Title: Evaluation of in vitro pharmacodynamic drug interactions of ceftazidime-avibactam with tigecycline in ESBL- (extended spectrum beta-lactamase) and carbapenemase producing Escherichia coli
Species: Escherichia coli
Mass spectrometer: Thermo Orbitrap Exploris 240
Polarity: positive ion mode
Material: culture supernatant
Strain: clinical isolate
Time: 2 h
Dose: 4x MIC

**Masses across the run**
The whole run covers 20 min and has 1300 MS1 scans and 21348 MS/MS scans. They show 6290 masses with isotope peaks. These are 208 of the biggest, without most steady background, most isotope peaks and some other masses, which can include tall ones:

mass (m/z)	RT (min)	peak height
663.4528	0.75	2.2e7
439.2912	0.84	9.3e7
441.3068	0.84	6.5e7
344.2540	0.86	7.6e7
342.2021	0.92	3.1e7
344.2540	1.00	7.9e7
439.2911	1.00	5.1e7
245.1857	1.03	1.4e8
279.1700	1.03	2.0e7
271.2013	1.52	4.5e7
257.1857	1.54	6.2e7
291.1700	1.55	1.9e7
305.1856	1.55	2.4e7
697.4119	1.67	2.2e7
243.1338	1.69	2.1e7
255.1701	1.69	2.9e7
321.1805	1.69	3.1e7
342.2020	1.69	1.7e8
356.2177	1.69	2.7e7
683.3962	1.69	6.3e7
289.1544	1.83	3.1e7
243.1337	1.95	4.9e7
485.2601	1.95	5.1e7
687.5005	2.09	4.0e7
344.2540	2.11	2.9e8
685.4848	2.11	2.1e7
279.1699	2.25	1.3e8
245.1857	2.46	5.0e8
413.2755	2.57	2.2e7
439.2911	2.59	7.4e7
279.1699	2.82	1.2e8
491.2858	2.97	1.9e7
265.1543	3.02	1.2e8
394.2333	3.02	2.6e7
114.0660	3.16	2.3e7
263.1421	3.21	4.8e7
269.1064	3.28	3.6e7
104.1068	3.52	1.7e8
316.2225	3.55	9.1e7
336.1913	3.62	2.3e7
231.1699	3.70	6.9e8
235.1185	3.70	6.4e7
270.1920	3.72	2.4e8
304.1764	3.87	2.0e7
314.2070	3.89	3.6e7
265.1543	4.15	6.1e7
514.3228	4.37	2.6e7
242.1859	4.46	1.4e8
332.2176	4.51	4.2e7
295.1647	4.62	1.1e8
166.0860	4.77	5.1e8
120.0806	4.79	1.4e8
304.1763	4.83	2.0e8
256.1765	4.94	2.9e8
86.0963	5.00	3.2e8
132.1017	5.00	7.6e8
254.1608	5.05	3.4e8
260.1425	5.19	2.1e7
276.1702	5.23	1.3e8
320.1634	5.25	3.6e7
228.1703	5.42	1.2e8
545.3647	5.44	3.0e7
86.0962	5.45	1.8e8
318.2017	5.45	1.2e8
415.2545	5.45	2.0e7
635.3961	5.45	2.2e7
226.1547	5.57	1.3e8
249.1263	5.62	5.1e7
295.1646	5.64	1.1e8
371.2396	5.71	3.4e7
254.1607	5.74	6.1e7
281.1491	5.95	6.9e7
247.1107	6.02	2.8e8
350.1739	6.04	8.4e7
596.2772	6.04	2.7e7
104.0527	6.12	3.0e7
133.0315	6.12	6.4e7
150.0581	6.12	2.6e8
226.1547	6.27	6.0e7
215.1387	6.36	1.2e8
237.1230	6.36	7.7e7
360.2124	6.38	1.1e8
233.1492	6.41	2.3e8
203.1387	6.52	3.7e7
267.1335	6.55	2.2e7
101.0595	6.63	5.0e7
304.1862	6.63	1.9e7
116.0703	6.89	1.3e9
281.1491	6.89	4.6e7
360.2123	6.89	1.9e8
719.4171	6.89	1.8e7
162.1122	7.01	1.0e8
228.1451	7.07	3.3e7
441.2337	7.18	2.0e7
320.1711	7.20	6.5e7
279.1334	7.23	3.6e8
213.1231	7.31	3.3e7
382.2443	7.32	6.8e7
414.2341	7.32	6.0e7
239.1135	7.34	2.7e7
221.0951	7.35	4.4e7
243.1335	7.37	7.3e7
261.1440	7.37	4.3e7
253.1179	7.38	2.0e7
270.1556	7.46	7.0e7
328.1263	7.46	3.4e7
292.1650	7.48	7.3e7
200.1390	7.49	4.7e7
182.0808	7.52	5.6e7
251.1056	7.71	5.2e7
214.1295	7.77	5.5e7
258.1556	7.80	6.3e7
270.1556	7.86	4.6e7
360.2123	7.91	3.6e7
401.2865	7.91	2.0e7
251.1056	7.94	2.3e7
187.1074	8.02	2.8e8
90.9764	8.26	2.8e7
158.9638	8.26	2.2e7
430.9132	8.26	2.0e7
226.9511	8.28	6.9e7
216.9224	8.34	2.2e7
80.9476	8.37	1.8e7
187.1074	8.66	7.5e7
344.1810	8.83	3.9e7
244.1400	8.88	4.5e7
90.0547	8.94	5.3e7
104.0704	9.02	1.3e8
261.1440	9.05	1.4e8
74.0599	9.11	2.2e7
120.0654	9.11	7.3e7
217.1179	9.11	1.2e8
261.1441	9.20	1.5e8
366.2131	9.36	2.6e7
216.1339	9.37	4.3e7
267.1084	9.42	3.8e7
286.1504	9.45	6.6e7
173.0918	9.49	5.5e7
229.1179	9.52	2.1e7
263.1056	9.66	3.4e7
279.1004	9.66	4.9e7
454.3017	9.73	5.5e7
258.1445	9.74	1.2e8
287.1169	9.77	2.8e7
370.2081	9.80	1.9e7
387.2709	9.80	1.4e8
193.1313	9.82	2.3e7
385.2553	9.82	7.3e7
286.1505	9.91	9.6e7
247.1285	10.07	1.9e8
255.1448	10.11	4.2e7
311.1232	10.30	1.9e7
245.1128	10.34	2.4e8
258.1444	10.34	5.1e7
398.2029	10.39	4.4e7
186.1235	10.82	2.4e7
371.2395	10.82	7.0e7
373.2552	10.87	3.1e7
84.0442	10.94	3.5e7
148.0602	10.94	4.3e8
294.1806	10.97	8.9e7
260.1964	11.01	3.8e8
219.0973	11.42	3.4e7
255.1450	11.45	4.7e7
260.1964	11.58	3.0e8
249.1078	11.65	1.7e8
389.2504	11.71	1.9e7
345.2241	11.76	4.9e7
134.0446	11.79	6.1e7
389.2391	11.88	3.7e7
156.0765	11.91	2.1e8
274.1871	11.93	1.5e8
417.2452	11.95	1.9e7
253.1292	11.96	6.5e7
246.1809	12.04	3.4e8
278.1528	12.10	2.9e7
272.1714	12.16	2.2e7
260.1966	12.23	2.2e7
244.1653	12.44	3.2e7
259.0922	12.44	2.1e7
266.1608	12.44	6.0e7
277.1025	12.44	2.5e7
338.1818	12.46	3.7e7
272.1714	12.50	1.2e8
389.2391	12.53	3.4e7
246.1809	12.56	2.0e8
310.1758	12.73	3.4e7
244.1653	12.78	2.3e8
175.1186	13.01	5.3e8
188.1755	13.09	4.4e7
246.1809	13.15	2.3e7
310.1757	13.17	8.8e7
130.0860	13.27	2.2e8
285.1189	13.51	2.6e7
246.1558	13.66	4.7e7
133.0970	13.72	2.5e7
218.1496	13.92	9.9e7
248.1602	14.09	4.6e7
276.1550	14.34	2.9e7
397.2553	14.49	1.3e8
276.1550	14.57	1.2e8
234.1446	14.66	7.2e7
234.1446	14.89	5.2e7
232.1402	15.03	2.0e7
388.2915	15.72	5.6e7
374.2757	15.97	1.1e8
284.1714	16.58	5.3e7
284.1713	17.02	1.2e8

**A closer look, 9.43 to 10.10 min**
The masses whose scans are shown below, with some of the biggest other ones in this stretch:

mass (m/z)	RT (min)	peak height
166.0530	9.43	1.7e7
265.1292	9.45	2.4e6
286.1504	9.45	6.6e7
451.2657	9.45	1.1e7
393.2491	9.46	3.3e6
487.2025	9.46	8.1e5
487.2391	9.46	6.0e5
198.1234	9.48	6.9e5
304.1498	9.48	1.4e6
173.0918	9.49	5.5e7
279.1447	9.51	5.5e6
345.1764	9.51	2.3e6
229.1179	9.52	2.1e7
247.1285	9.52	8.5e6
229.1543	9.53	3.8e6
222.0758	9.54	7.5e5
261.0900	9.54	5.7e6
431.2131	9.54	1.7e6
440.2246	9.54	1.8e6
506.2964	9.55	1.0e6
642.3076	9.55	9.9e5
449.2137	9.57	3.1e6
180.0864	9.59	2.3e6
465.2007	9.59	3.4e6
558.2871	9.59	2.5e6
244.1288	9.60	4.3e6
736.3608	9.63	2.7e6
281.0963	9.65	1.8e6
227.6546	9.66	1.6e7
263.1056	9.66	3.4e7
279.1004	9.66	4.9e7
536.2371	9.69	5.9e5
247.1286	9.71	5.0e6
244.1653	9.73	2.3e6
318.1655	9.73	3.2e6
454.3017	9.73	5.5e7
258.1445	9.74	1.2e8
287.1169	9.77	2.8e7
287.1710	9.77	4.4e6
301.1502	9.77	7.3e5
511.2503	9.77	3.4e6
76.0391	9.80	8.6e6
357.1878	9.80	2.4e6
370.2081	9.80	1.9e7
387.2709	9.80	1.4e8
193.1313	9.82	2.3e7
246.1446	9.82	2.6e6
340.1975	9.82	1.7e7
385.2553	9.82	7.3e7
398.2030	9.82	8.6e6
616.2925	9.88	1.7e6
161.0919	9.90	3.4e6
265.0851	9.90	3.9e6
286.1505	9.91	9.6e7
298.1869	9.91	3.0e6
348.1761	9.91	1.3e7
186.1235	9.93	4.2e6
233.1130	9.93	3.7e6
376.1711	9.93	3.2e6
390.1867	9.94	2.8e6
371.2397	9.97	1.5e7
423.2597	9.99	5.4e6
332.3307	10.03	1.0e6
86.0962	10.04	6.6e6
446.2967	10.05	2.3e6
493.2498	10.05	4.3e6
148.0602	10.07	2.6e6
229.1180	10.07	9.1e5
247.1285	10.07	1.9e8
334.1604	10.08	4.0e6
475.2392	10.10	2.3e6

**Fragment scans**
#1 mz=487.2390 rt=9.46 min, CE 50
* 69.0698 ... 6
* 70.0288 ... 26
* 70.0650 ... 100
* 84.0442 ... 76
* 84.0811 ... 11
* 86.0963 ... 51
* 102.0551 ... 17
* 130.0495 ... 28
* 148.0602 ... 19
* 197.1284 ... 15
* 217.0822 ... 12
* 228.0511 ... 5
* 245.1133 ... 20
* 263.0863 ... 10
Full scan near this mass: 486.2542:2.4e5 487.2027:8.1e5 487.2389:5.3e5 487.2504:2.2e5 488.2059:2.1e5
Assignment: The ion is C21H35N4O9+. Confidence 1.00.
Peaks:
- m/z 69.0698 C5H9+
- m/z 70.0288 C3H4NO+
- m/z 70.0650 C4H8N+
- m/z 84.0442 C4H6NO+
- m/z 84.0811 C5H10N+
- m/z 86.0963 C5H12N+
- m/z 102.0551 C4H8NO2+
- m/z 130.0495 C5H8NO3+
- m/z 148.0602 C5H10NO4+
- m/z 197.1284 C10H17N2O2+
- m/z 217.0822 C8H13N2O5+
- m/z 245.1133 C10H17N2O5+
- m/z 263.0863 C9H15N2O7+

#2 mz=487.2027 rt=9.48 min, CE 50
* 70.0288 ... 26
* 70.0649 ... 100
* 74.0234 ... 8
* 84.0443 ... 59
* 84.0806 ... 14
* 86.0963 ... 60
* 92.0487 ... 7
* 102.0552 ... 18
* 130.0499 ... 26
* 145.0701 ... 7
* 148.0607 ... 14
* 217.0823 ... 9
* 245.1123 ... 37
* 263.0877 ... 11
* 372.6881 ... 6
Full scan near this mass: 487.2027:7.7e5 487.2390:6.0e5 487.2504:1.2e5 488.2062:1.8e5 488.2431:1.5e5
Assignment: C20H31N4O10+; most likely C20H30N4O10 as [M+H]+. No structure assigned. Confidence 0.95.
Possible structures for C20H30N4O10 [M+H]+ (probability):
- CCC(C)C(NC(=O)C1CCC(=O)N1)C(=O)NC(CC(=O)O)C(=O)NC(CCC(=O)O)C(=O)O (in silico): 7%
- CC(C)CC(NC(=O)C1CCC(=O)N1)C(=O)NC(CC(=O)O)C(=O)NC(CCC(=O)O)C(=O)O (in silico): 5%
- not listed: 88%
Peaks:
- m/z 70.0288 C3H4NO+
- m/z 70.0649 C4H8N+
- m/z 74.0234 C2H4NO2+
- m/z 84.0443 C4H6NO+
- m/z 84.0806 C5H10N+
- m/z 86.0963 C5H12N+
- m/z 92.0487 C6H6N+
- m/z 102.0552 C4H8NO2+
- m/z 130.0499 C5H8NO3+
- m/z 148.0607 C5H10NO4+
- m/z 217.0823 C8H13N2O5+
- m/z 245.1123 C10H17N2O5+
- m/z 263.0877 C9H15N2O7+

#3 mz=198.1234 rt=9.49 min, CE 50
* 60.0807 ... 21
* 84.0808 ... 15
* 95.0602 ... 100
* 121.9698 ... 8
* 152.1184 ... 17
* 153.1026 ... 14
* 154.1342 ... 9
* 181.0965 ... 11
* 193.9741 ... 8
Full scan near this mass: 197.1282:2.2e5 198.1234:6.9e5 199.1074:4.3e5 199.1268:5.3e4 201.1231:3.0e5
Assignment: The ion is C9H16N3O2+. Confidence 1.00.
Possible structures for C9H15N3O2 [M+H]+ (probability):
- Hercynine, C[N+](C)(C)C(Cc1cnc[nH]1)C(=O)[O-]: 46%
- 3-(1H-imidazol-5-yl)-2-(propylamino)propanoic acid, CCCNC(Cc1cnc[nH]1)C(=O)O: 3%
- not listed: 51%
Peaks:
- m/z 60.0807 C3H10N+
- m/z 84.0808 C5H10N+
- m/z 95.0602 C5H7N2+
- m/z 152.1184 C8H14N3+ (loss of CH2O2)
- m/z 153.1026 C8H13N2O+ (loss of CH3NO)
- m/z 154.1342 C8H16N3+ (loss of CO2)
- m/z 181.0965 C9H13N2O2+ (loss of NH3)

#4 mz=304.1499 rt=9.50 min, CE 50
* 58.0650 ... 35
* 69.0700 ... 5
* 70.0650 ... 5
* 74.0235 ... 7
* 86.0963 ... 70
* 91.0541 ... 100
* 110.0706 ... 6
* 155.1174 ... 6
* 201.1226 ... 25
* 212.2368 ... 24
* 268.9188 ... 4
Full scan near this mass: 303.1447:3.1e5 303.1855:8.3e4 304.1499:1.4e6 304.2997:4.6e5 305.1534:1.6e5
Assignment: C12H22N3O6+; most likely C12H21N3O6 as [M+H]+. No structure assigned. Confidence 0.96.
Peaks:
- m/z 58.0650 C3H8N+
- m/z 69.0700 C5H9+
- m/z 70.0650 C4H8N+
- m/z 74.0235 C2H4NO2+
- m/z 86.0963 C5H12N+
- m/z 91.0541 C7H7+
- m/z 110.0706 C5H8N3+
- m/z 155.1174 C8H15N2O+
- m/z 201.1226 C9H17N2O3+

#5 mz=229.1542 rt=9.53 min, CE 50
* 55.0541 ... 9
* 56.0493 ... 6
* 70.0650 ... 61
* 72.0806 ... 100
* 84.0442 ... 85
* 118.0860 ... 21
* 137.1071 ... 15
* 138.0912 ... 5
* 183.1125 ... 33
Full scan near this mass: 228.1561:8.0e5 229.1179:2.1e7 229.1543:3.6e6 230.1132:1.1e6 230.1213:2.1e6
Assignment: The ion is C11H21N2O3+. Possibly formed in the source. Confidence 0.99.
Peaks:
- m/z 55.0541 C4H7+
- m/z 56.0493 C3H6N+
- m/z 70.0650 C4H8N+
- m/z 72.0806 C4H10N+
- m/z 84.0442 C4H6NO+
- m/z 118.0860 C5H12NO2+
- m/z 137.1071 C8H13N2+ (loss of C3H8O3)
- m/z 138.0912 C8H12NO+ (loss of C3H9NO2)
- m/z 183.1125 C9H15N2O2+ (loss of C2H6O)

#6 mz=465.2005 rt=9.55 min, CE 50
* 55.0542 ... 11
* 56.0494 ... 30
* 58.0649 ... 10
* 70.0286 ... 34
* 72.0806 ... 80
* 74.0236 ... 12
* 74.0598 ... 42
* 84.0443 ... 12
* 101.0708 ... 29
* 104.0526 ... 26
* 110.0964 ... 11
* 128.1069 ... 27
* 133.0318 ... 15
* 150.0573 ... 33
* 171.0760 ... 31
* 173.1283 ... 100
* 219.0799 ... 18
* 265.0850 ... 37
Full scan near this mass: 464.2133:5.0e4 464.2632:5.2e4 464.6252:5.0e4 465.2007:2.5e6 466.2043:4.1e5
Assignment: C18H33N4O8S+; most likely C18H32N4O8S as [M+H]+. No structure assigned. Confidence 1.00.
Possible structures for C18H32N4O8S [M+H]+ (probability):
- CSCCC(NC(=O)C(CC(=O)O)NC(=O)C(NC(=O)C(N)C(C)O)C(C)C)C(=O)O (in silico): 6%
- CSCCC(NC(=O)CC(NC(=O)C(NC(=O)C(N)C(C)O)C(C)C)C(=O)O)C(=O)O (in silico): 5%
- not listed: 89%
Peaks:
- m/z 55.0542 C4H7+
- m/z 56.0494 C3H6N+
- m/z 58.0649 C3H8N+
- m/z 70.0286 C3H4NO+
- m/z 72.0806 C4H10N+
- m/z 74.0236 C2H4NO2+
- m/z 74.0598 C3H8NO+
- m/z 84.0443 C4H6NO+
- m/z 101.0708 C4H9N2O+
- m/z 104.0526 C4H10NS+
- m/z 110.0964 C7H12N+
- m/z 128.1069 C7H14NO+
- m/z 133.0318 C5H9O2S+
- m/z 150.0573 C5H12NO2S+
- m/z 171.0760 C7H11N2O3+
- m/z 173.1283 C8H17N2O2+
- m/z 265.0850 C9H17N2O5S+

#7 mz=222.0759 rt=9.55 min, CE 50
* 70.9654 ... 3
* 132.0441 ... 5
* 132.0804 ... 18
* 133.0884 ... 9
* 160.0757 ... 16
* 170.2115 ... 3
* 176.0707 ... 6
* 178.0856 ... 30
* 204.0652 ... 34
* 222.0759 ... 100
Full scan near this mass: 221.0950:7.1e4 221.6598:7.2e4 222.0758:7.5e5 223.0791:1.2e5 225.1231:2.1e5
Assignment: C11H12NO4+; most likely C11H11NO4 as [M+H]+. No structure assigned. Confidence 0.99.
Possible structures for C11H11NO4 [M+H]+ (probability):
- 3,4-dihydro-2H-quinoline-1,6-dicarboxylic acid, O=C(O)c1ccc2c(c1)CCCN2C(=O)O: 8%
- 4-(5-methyl-2-oxo-1,3-oxazolidin-3-yl)benzoic acid, CC1CN(c2ccc(C(=O)O)cc2)C(=O)O1: 3%
- not listed: 89%
Peaks:
- m/z 132.0441 C8H6NO+ (loss of C3H6O3)
- m/z 132.0804 C9H10N+ (loss of C2H2O4)
- m/z 133.0884 C9H11N+•
- m/z 160.0757 C10H10NO+ (loss of CH2O3)
- m/z 176.0707 C10H10NO2+ (loss of CH2O2)
- m/z 178.0856 C10H12NO2+ (loss of CO2)
- m/z 204.0652 C11H10NO3+ (loss of H2O)
- m/z 222.0759 precursor

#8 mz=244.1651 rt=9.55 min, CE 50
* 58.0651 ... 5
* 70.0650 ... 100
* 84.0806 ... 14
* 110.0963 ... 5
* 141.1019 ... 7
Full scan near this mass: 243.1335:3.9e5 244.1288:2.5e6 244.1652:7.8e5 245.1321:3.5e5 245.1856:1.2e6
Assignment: The ion is C11H22N3O3+. Possibly formed in the source. Confidence 1.00.
Peaks:
- m/z 58.0651 C3H8N+
- m/z 70.0650 C4H8N+
- m/z 84.0806 C5H10N+
- m/z 110.0963 C7H12N+
- m/z 141.1019 C7H13N2O+

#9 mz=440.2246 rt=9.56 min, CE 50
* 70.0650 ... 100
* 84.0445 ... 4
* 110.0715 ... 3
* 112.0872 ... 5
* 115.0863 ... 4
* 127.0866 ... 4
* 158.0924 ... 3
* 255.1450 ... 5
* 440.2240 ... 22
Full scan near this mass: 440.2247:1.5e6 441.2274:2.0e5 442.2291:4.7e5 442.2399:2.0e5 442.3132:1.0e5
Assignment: C18H30N7O6+; most likely C18H29N7O6 as [M+H]+. No structure assigned. Confidence 0.94.
Possible structures for C18H29N7O6 [M+H]+ (probability):
- N=C(N)NCCCC(NC(=O)C1CCCN1C(=O)CNC(=O)C1CCC(=O)N1)C(=O)O (in silico): 16%
- not listed: 84%
Peaks:
- m/z 70.0650 C4H8N+
- m/z 84.0445 C4H6NO+
- m/z 112.0872 C5H10N3+
- m/z 115.0863 C5H11N2O+
- m/z 255.1450 C11H19N4O3+
- m/z 440.2240 precursor

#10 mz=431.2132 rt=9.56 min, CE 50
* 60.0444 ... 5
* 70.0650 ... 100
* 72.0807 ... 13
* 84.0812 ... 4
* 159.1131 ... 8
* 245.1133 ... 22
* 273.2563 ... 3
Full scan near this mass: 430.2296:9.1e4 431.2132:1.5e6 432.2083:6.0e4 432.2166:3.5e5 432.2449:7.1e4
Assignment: C18H31N4O8+; most likely C18H30N4O8 as [M+H]+. No structure assigned. Confidence 1.00.
Possible structures for C18H30N4O8 [M+H]+ (probability):
- CC(C)C(NC(=O)C(N)CO)C(=O)N1CCCC1C(=O)NC(CCC(=O)O)C(=O)O (in silico): 15%
- not listed: 85%
Peaks:
- m/z 60.0444 C2H6NO+
- m/z 70.0650 C4H8N+
- m/z 72.0807 C4H10N+
- m/z 159.1131 C7H15N2O2+
- m/z 245.1133 C10H17N2O5+

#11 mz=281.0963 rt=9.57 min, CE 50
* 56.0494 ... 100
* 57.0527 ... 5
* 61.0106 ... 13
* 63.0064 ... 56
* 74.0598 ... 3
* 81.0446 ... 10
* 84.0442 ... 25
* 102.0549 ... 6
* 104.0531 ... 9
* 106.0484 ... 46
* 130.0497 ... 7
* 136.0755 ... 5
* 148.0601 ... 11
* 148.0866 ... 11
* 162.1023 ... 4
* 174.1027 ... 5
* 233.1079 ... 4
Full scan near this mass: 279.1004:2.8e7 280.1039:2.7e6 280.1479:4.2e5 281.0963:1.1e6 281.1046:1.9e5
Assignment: By mass alone: 148.0601 C5H10NO4+, 130.0497 C5H8NO3+, 102.0549 C4H8NO2+, 84.0442 C4H6NO+, 81.0446 C4H5N2+, 56.0494 C3H6N+. No confident formula. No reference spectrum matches.

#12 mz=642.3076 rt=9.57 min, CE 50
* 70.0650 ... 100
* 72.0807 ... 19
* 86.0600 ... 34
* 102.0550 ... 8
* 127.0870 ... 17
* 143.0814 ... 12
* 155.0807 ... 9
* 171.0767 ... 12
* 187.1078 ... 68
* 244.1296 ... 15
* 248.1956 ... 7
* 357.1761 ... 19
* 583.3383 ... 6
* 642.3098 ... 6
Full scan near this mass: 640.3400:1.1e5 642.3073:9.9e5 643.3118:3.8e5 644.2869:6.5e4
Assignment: C27H44N7O11+; most likely C27H43N7O11 as [M+H]+. No structure assigned. Confidence 0.91.
Peaks:
- m/z 70.0650 C4H8N+
- m/z 72.0807 C4H10N+
- m/z 86.0600 C4H8NO+
- m/z 102.0550 C4H8NO2+
- m/z 127.0870 C6H11N2O+
- m/z 143.0814 C6H11N2O2+
- m/z 155.0807 C7H11N2O2+
- m/z 171.0767 C7H11N2O3+
- m/z 187.1078 C8H15N2O3+
- m/z 642.3098 precursor

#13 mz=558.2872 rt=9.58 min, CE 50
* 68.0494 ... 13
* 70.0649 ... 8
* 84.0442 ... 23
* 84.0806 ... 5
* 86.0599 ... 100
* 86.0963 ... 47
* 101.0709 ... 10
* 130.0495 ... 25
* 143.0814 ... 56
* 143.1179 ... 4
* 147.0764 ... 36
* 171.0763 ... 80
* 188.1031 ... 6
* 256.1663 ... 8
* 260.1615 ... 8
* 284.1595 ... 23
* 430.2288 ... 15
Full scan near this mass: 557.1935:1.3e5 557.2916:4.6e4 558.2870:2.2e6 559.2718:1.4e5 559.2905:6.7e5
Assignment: C23H40N7O9+; most likely C23H39N7O9 as [M+H]+. No structure assigned. Confidence 0.99.
Peaks:
- m/z 68.0494 C4H6N+
- m/z 70.0649 C4H8N+
- m/z 84.0442 C4H6NO+
- m/z 84.0806 C5H10N+
- m/z 86.0599 C4H8NO+
- m/z 86.0963 C5H12N+
- m/z 101.0709 C4H9N2O+
- m/z 130.0495 C5H8NO3+
- m/z 143.0814 C6H11N2O2+
- m/z 143.1179 C7H15N2O+
- m/z 147.0764 C5H11N2O3+
- m/z 171.0763 C7H11N2O3+
- m/z 188.1031 C7H14N3O3+
- m/z 260.1615 C12H18N7+
- m/z 284.1595 C13H22N3O4+
- m/z 430.2288 C18H32N5O7+

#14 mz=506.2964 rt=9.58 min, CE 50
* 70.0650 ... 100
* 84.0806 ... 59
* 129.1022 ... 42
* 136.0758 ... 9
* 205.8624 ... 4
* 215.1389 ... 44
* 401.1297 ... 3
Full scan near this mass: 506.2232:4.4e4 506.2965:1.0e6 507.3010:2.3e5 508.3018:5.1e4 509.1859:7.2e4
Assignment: C25H40N5O6+; most likely C25H39N5O6 as [M+H]+. No structure assigned. Confidence 0.98.
Possible structures for C25H39N5O6 [M+H]+ (probability):
- CC(C)C(NC(=O)C1CCCN1C(=O)C(Cc1ccc(O)cc1)NC(=O)C(N)CCCCN)C(=O)O (in silico): 10%
- CC(C)C(NC(=O)C1CCCN1C(=O)C(CCCCN)NC(=O)C(N)Cc1ccc(O)cc1)C(=O)O (in silico): 6%
- not listed: 84%
Peaks:
- m/z 70.0650 C4H8N+
- m/z 84.0806 C5H10N+
- m/z 129.1022 C6H13N2O+
- m/z 136.0758 C8H10NO+
- m/z 215.1389 C10H19N2O3+

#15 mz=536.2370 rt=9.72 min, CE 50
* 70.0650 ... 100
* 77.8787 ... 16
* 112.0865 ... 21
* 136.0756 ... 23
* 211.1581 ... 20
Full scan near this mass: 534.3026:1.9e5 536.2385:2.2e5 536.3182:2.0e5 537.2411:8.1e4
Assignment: By mass alone: 136.0756 C8H10NO+, 112.0865 C5H10N3+, 70.0650 C4H8N+. No confident formula. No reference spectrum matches.

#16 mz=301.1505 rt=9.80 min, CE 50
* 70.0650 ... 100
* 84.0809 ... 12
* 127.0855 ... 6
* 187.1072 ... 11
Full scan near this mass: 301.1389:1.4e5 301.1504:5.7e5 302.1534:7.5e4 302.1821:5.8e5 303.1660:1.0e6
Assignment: C12H21N4O5+; most likely C12H20N4O5 as [M+H]+. No structure assigned. A better scan would help confirm this. Confidence 0.93.
Possible structures for C12H20N4O5 [M+H]+ (probability):
- CC(NC(=O)C1CCCN1C(=O)CN)C(=O)NCC(=O)O (in silico): 13%
- not listed: 87%
Peaks:
- m/z 70.0650 C4H8N+
- m/z 84.0809 C5H10N+
- m/z 127.0855 C6H11N2O+
- m/z 187.1072 C8H15N2O3+

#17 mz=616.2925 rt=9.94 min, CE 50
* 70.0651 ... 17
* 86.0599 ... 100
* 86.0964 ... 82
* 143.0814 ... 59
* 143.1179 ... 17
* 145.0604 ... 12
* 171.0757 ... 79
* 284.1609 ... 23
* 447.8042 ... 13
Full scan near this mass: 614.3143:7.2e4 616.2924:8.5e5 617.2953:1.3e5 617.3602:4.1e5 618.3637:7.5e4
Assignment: C25H42N7O11+; most likely C25H41N7O11 as [M+H]+. No structure assigned. Confidence 0.95.
Peaks:
- m/z 70.0651 C4H8N+
- m/z 86.0599 C4H8NO+
- m/z 86.0964 C5H12N+
- m/z 143.0814 C6H11N2O2+
- m/z 143.1179 C7H15N2O+
- m/z 145.0604 C5H9N2O3+
- m/z 171.0757 C7H11N2O3+

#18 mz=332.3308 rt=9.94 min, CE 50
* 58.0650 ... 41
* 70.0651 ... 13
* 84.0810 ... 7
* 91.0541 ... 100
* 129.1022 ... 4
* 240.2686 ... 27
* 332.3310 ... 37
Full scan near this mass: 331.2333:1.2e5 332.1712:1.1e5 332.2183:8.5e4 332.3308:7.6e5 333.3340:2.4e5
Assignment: The ion is C23H42N+. Confidence 1.00. Class: Benzene and substituted derivatives.
Peaks:
- m/z 58.0650 C3H8N+
- m/z 70.0651 C4H8N+
- m/z 84.0810 C5H10N+
- m/z 91.0541 C7H7+
- m/z 240.2686 C16H34N+ (loss of C7H8)
- m/z 332.3310 precursor

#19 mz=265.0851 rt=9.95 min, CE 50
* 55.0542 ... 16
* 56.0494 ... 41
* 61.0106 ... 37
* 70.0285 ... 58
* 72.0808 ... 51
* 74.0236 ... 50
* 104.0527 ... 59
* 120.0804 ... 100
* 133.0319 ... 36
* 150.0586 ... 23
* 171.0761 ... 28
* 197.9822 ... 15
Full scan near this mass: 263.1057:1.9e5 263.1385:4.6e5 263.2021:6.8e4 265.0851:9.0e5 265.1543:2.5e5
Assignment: C9H17N2O5S+; most likely C9H16N2O5S as [M+H]+. No structure assigned. Confidence 0.97.
Possible structures for C9H16N2O5S [M+H]+ (probability):
- CSCCC(NC(=O)CC(N)C(=O)O)C(=O)O: 43%
- Asp-Met, CSCCC(NC(=O)C(N)CC(=O)O)C(=O)O: 16%
- not listed: 41%
Peaks:
- m/z 55.0542 C4H7+
- m/z 56.0494 C3H6N+
- m/z 61.0106 C2H5S+
- m/z 70.0285 C3H4NO+
- m/z 72.0808 C4H10N+
- m/z 74.0236 C2H4NO2+
- m/z 104.0527 C4H10NS+
- m/z 120.0804 C8H10N+
- m/z 133.0319 C5H9O2S+
- m/z 150.0586 C5H12NO2S+
- m/z 171.0761 C7H11N2O3+ (loss of C2H6O2S)

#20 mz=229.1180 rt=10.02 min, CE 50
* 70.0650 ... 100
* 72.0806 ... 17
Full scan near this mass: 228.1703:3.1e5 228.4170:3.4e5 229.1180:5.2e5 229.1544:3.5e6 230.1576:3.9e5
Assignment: C10H17N2O4+; most likely C10H16N2O4 as [M+H]+. No structure assigned. Confidence 0.97. Class: Carboxylic acids and derivatives.
Peaks:
- m/z 70.0650 C4H8N+
- m/z 72.0806 C4H10N+

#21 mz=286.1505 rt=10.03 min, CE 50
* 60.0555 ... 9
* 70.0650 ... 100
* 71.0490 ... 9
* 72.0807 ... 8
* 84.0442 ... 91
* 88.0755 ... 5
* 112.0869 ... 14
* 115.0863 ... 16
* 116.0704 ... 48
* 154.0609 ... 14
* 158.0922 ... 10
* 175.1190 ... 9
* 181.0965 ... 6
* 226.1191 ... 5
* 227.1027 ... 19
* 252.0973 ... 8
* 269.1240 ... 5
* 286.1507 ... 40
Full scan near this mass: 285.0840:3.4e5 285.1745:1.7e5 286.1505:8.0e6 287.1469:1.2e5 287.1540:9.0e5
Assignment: C11H20N5O4+; most likely C11H19N5O4 as [M+H]+. No structure assigned. Confidence 0.93. Class: Carboxylic acids and derivatives.
Possible structures for C11H19N5O4 [M+H]+ (probability):
- NC(N)=NCCCC(NC(=O)C1CCC(=O)N1)C(=O)O: 17%
- not listed: 83%
Peaks:
- m/z 70.0650 C4H8N+
- m/z 71.0490 C4H7O+
- m/z 72.0807 C4H10N+
- m/z 84.0442 C4H6NO+
- m/z 88.0755 C4H10NO+
- m/z 112.0869 C5H10N3+
- m/z 115.0863 C5H11N2O+
- m/z 116.0704 C5H10NO2+
- m/z 154.0609 C6H8N3O2+
- m/z 158.0922 C6H12N3O2+
- m/z 175.1190 C6H15N4O2+
- m/z 181.0965 C9H13N2O2+
- m/z 226.1191 C10H16N3O3+ (loss of CH4N2O)
- m/z 227.1027 C10H15N2O4+ (loss of CH5N3)
- m/z 269.1240 C11H17N4O4+ (loss of NH3)
- m/z 286.1507 precursor

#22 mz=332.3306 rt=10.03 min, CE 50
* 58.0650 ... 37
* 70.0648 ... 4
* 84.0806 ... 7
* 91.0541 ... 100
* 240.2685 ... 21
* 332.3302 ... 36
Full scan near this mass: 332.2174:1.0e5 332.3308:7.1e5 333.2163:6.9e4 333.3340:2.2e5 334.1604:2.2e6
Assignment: The ion is C23H42N+. Confidence 1.00.
Peaks:
- m/z 58.0650 C3H8N+
- m/z 84.0806 C5H10N+
- m/z 91.0541 C7H7+
- m/z 240.2685 C16H34N+ (loss of C7H8)
- m/z 332.3302 precursor

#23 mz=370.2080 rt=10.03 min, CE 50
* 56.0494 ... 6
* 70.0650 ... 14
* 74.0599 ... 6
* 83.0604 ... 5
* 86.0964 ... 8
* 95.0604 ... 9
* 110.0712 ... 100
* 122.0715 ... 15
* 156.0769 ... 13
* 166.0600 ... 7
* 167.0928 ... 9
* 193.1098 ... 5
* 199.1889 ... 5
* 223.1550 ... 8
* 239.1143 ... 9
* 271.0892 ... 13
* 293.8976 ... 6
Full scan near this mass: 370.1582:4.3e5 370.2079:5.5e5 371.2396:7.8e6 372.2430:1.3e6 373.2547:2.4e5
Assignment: C16H28N5O5+; most likely C16H27N5O5 as [M+H]+. No structure assigned. Confidence 0.98.
Peaks:
- m/z 56.0494 C3H6N+
- m/z 70.0650 C4H8N+
- m/z 74.0599 C3H8NO+
- m/z 83.0604 C4H7N2+
- m/z 86.0964 C5H12N+
- m/z 95.0604 C5H7N2+
- m/z 110.0712 C5H8N3+
- m/z 122.0715 C6H8N3+
- m/z 156.0769 C6H10N3O2+
- m/z 166.0600 C7H8N3O2+
- m/z 167.0928 C7H11N4O+
- m/z 223.1550 C11H19N4O+
- m/z 239.1143 C10H15N4O3+

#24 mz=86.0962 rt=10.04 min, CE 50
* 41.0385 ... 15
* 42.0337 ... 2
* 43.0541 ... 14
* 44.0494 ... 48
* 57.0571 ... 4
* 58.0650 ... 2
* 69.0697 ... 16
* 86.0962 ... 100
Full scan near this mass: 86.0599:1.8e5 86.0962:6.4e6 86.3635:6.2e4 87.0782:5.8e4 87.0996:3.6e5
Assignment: The ion is C5H12N+. Confidence 1.00.
Peaks:
- m/z 41.0385 C3H5+ (loss of C2H7N)
- m/z 42.0337 C2H4N+ (loss of C3H8)
- m/z 43.0541 C3H7+ (loss of C2H5N)
- m/z 44.0494 C2H6N+ (loss of C3H6)
- m/z 69.0697 C5H9+ (loss of NH3)
- m/z 86.0962 precursor

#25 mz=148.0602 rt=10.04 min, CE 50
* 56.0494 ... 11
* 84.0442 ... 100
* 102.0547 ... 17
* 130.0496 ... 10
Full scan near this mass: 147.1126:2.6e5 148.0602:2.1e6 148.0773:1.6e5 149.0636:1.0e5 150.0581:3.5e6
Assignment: [M+H]+, C5H9NO4, NC(CCC(=O)O)C(=O)O, glutamic acid [level 2].
Peaks:
- m/z 56.0494 C3H6N+ (loss of C2H4O4)
- m/z 84.0442 C4H6NO+ (loss of CH2O2 + H2O)
- m/z 102.0547 C4H8NO2+ (loss of CH2O2)
- m/z 130.0496 C5H8NO3+ (loss of H2O)

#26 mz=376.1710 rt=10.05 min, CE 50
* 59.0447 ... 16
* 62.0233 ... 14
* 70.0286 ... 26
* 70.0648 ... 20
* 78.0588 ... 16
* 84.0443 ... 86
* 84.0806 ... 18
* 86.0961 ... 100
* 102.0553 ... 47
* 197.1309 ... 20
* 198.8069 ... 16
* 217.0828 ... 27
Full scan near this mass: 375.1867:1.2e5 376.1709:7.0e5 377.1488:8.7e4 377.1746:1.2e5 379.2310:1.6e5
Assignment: C15H26N3O8+; most likely C15H25N3O8 as [M+H]+. No structure assigned. Confidence 0.95.
Peaks:
- m/z 62.0233 CH4NO2+
- m/z 70.0286 C3H4NO+
- m/z 70.0648 C4H8N+
- m/z 84.0443 C4H6NO+
- m/z 84.0806 C5H10N+
- m/z 86.0961 C5H12N+
- m/z 102.0553 C4H8NO2+

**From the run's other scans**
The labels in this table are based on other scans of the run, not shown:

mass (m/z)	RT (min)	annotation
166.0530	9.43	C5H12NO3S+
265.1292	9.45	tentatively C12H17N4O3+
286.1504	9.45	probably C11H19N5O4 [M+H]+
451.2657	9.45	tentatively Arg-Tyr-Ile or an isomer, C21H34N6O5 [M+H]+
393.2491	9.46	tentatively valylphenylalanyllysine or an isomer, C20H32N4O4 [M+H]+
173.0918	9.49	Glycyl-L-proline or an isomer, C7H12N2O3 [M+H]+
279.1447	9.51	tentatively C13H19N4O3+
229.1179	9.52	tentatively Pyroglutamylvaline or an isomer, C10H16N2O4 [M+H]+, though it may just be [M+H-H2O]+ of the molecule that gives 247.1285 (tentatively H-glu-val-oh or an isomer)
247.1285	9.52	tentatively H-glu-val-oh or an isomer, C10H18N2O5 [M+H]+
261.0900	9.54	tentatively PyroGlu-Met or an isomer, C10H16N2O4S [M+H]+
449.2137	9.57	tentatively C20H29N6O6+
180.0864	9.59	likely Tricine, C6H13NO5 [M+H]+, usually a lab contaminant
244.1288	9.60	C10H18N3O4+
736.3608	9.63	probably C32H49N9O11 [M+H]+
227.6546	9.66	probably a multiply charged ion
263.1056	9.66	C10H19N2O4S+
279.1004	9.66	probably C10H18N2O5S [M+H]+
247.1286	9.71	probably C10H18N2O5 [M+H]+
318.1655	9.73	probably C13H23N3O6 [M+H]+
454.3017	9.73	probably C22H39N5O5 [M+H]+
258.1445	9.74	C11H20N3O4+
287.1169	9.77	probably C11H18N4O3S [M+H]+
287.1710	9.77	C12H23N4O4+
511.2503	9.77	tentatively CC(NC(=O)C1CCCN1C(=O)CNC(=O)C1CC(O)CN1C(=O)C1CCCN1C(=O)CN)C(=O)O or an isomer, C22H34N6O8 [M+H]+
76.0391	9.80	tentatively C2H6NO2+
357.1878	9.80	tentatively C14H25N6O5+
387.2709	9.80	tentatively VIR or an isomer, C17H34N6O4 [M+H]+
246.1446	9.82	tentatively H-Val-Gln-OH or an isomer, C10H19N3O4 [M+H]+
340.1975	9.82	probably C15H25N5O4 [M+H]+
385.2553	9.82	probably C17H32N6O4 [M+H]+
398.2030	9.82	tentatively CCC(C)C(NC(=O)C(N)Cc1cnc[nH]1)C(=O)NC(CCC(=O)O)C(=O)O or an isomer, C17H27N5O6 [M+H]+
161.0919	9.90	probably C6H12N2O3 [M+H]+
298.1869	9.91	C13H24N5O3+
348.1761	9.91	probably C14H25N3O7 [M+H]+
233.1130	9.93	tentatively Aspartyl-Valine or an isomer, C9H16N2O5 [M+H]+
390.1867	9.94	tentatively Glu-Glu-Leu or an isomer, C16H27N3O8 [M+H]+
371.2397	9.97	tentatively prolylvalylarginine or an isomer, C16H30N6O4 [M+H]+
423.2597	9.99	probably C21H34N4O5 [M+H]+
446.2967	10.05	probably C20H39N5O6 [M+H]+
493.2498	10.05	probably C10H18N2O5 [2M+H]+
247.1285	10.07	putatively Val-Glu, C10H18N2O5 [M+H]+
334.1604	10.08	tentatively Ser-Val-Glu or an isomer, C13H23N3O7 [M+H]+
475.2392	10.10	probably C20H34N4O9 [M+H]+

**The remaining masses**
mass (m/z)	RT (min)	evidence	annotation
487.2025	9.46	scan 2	probably C20H30N4O10 [M+H]+
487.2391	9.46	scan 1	C21H35N4O9+
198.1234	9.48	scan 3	C9H16N3O2+
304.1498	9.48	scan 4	probably C12H21N3O6 [M+H]+
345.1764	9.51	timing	probably [2M+H]+ of the molecule that gives 173.0918 (Glycyl-L-proline or an isomer)
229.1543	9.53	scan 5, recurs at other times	C11H21N2O3+ (perhaps background, or a peak's tail)
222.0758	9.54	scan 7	probably C11H11NO4 [M+H]+
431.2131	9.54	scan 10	probably C18H30N4O8 [M+H]+
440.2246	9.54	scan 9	probably C18H29N7O6 [M+H]+
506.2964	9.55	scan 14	probably C25H39N5O6 [M+H]+
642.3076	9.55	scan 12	probably C27H43N7O11 [M+H]+
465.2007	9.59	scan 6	probably C18H32N4O8S [M+H]+
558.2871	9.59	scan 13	probably C23H39N7O9 [M+H]+
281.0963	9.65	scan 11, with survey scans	probably an isotope peak of 279.1004
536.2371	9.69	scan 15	unassigned
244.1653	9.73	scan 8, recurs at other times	C11H22N3O3+ (perhaps background, or a peak's tail)
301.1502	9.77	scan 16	probably C12H20N4O5 [M+H]+
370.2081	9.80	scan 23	probably C16H27N5O5 [M+H]+
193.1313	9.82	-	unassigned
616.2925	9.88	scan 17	probably C25H41N7O11 [M+H]+
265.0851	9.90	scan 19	probably C9H16N2O5S [M+H]+
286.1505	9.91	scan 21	probably C11H19N5O4 [M+H]+
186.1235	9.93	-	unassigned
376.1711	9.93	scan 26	probably C15H25N3O8 [M+H]+
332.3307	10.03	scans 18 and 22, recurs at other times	C23H42N+ (perhaps background, or a peak's tail)
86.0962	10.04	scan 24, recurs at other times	C5H12N+ (perhaps background, or a peak's tail)
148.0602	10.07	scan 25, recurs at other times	putatively glutamic acid, C5H9NO4 [M+H]+ (perhaps background, or a peak's tail)
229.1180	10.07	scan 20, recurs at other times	probably C10H16N2O4 [M+H]+ (perhaps background, or a peak's tail)

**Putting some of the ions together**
- At 9.49 min, 2 masses probably come from one molecule, Glycyl-L-proline or an isomer (C7H12N2O3): 173.0918 [M+H]+ and 345.1764 [2M+H]+.